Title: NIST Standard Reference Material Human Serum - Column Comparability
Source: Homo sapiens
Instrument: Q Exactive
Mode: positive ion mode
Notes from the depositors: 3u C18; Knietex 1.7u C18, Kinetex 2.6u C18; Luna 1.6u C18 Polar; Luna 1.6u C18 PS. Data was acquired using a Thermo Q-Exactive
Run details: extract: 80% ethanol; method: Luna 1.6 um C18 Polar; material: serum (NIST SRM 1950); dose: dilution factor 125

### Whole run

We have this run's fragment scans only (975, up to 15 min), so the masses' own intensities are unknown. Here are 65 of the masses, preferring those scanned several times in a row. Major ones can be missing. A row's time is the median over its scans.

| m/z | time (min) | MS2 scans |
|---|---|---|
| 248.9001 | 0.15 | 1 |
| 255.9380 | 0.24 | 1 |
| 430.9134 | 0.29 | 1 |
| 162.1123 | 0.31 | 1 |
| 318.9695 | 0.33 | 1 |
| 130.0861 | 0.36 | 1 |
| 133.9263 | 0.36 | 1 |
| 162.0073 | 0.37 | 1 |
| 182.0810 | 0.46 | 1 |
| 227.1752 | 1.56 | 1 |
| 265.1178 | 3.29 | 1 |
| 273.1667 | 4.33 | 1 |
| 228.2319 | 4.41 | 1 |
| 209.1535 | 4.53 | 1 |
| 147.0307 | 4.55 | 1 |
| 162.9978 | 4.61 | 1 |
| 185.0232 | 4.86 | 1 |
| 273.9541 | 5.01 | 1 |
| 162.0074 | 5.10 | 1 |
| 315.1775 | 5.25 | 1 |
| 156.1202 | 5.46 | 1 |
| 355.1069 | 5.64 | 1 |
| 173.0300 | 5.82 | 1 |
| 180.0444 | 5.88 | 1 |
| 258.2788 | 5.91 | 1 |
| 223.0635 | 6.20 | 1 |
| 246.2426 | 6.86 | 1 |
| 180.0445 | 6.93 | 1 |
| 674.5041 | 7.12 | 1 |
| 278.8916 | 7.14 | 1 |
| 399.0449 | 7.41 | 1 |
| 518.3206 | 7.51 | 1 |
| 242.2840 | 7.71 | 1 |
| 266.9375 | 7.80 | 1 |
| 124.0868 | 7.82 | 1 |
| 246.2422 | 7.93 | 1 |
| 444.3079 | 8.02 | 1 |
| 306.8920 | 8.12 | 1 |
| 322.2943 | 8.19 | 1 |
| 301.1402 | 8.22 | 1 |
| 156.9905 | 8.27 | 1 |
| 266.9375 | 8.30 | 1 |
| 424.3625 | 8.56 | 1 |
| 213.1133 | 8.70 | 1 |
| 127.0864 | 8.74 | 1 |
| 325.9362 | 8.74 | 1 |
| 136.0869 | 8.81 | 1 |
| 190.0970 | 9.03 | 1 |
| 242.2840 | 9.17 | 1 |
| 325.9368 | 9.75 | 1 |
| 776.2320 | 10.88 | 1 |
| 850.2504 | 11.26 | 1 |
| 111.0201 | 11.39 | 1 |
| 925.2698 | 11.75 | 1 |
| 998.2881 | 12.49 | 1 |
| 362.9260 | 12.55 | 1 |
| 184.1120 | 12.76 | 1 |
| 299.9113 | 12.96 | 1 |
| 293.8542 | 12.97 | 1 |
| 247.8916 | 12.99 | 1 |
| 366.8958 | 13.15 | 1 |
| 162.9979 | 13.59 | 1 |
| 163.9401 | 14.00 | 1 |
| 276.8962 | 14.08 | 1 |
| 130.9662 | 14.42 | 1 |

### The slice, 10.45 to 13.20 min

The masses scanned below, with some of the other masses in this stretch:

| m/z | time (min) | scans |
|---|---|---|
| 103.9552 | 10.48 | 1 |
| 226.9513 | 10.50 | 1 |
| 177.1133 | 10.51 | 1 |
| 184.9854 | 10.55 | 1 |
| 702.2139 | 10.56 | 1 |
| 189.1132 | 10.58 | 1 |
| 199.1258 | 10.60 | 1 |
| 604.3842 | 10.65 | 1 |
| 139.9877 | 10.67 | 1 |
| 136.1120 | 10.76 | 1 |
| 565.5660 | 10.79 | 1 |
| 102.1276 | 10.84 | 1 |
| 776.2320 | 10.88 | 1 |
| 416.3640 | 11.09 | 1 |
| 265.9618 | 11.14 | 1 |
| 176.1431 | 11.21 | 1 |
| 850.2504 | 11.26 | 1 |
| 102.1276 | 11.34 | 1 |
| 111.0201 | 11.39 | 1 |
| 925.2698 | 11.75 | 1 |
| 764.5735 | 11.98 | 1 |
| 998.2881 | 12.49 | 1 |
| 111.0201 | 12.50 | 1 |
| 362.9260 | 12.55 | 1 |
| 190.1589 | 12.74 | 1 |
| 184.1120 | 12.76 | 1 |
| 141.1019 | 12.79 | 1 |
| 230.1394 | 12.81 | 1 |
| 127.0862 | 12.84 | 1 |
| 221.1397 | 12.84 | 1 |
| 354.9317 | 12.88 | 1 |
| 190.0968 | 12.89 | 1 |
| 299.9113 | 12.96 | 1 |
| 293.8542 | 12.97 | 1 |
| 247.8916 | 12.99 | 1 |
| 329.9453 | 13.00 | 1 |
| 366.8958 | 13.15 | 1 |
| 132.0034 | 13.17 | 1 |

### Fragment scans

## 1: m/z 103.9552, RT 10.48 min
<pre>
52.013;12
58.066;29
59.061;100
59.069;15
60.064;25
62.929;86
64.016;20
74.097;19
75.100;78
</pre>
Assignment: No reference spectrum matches. No formula scored well.

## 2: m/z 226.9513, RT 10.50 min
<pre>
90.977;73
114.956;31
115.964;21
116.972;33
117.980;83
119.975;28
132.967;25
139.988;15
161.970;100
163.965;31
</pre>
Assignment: Likely salt cluster ion. Estimated probability 0.80.

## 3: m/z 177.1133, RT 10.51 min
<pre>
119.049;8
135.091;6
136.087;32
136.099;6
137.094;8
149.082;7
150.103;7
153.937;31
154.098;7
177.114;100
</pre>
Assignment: Ion formula probably C9H13N4+. Estimated probability 0.73.
Annotated peaks:
  177.114 precursor
  150.103 C8H12N3+
  149.082 C7H9N4+
  137.094 C7H11N3+•
  136.099 C8H12N2+•
  136.087 C7H10N3+
  135.091 C8H11N2+

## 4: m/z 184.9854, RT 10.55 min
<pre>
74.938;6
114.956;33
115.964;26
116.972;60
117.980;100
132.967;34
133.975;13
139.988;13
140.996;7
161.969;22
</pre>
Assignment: Likely inorganic or metal-containing ion. Estimated probability 0.80.

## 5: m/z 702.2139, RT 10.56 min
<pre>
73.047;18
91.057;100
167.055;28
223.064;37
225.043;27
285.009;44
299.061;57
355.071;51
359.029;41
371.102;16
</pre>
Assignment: Likely siloxane background ion. Estimated probability 0.95.

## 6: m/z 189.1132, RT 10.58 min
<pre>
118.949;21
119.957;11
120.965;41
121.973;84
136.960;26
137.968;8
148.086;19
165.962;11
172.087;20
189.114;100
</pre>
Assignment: Likely inorganic or metal-containing ion. Estimated probability 0.80.

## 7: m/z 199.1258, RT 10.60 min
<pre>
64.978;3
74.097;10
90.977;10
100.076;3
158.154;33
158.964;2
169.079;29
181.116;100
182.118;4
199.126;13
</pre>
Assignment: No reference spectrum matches. No formula scored well. Mass differences fit H2O to 181.116.

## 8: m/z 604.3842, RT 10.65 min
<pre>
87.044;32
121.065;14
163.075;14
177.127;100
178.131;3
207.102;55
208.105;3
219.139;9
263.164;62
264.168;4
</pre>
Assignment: [M+NH4]+ of C34H50O8, probably Cc1cc(CCC(=O)OCCOCCOCCOC(=O)CCc2cc(C)c(O)c(C(C)(C)C)c2)cc(C(C)(C)C)c1O. Estimated probability 0.85. Likely class: Benzene and substituted derivatives.
Annotated peaks:
  263.164 C16H23O3+ (*CCOC(=O)CCc1cc(C)c(O)c(C(C)(C)C)c1)
  219.139 C14H19O2+ (*C(=O)CCc1cc(C)c(O)c(C(C)(C)C)c1)
  207.102 C12H15O3+
  177.127 C12H17O+ (*Cc1cc(C)c(O)c(C(C)(C)C)c1)
  163.075 C10H11O2+
  121.065 C8H9O+
  87.044 C4H7O2+
Chance of each structure for C34H50O8 [M+NH4]+:
  Cc1cc(CCC(=O)OCCOCCOCCOC(=O)CCc2cc(C)c(O)c(C(C)(C)C)c2)cc(C(C)(C)C)c1O, p=85%
  something else, p=15%

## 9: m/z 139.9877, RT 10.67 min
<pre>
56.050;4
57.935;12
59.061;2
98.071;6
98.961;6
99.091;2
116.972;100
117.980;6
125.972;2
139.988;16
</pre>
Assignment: Probably not a sample metabolite as such: nickel adduct ion, NiC4H6N2+. Estimated probability 0.60.

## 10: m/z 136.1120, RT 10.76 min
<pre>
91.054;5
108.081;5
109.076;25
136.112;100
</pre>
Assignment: The ion is C9H14N+.

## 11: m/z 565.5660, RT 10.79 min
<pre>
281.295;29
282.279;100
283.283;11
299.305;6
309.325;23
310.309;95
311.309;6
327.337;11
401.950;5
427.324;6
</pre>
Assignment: Likely N-[2-(hexadecanoylamino)ethyl]octadecanamide, CCCCCCCCCCCCCCCCCC(=O)NCCNC(=O)CCCCCCCCCCCCCCC or a close isomer (C36H72N2O2, [M+H]+). Estimated probability 0.73. Likely class: Fatty Acyls.
Annotated peaks:
  327.337 C20H43N2O+
  309.325 C20H41N2+
  299.305 C18H39N2O+
  282.279 C18H36NO+
  281.295 C18H37N2+

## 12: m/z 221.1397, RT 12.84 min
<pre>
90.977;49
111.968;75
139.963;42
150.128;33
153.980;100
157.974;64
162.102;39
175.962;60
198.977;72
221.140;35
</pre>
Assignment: The ion is C11H17N4O+. This ion alone may not settle the call. Much of the strong signal is not assigned to this ion.

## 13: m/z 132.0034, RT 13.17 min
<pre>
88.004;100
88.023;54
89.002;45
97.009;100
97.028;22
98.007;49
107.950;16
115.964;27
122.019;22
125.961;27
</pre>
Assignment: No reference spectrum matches. No formula scored well.

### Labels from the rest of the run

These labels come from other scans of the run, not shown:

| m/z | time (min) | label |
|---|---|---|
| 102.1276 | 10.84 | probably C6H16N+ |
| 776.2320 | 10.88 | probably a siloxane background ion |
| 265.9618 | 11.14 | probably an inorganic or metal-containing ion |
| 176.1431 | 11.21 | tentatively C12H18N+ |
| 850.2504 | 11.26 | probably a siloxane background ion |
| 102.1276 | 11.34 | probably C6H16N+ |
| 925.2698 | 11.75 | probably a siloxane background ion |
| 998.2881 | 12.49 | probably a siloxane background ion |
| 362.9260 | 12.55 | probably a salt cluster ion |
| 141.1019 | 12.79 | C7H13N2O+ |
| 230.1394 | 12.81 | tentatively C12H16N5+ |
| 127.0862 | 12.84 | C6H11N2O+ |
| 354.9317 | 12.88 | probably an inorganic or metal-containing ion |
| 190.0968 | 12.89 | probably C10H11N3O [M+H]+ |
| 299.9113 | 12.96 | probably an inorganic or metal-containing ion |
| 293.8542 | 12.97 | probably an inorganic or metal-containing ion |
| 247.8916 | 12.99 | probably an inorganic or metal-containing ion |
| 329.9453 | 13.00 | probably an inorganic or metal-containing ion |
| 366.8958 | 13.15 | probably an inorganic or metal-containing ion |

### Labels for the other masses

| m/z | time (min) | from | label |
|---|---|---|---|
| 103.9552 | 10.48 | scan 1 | unknown |
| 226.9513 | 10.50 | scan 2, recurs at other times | probably a salt cluster ion (perhaps background, or a peak's tail) |
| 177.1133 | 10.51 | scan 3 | tentatively C9H13N4+ |
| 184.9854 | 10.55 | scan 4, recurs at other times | probably an inorganic or metal-containing ion (perhaps background, or a peak's tail) |
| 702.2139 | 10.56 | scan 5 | probably a siloxane background ion |
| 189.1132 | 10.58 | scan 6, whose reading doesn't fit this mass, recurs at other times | unknown (perhaps background, or a peak's tail) |
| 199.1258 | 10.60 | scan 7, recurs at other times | unknown (perhaps background, or a peak's tail) |
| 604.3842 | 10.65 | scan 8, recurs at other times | likely Cc1cc(CCC(=O)OCCOCCOCCOC(=O)CCc2cc(C)c(O)c(C(C)(C)C)c2)cc(C(C)(C)C)c1O, C34H50O8 [M+NH4]+, usually a lab contaminant (perhaps background, or a peak's tail) |
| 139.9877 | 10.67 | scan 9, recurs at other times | probably a nickel adduct ion (perhaps background, or a peak's tail) |
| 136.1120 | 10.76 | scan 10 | probably C9H14N+ |
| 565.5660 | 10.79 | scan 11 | likely N-[2-(hexadecanoylamino)ethyl]octadecanamide or an isomer, C36H72N2O2 [M+H]+, usually a lab contaminant |
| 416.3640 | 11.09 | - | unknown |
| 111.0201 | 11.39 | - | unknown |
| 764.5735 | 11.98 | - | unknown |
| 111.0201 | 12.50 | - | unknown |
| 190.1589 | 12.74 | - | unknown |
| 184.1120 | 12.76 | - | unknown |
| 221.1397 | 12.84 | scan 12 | probably C11H17N4O+ (the spectrum may be mixed) |
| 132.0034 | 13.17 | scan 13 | unknown |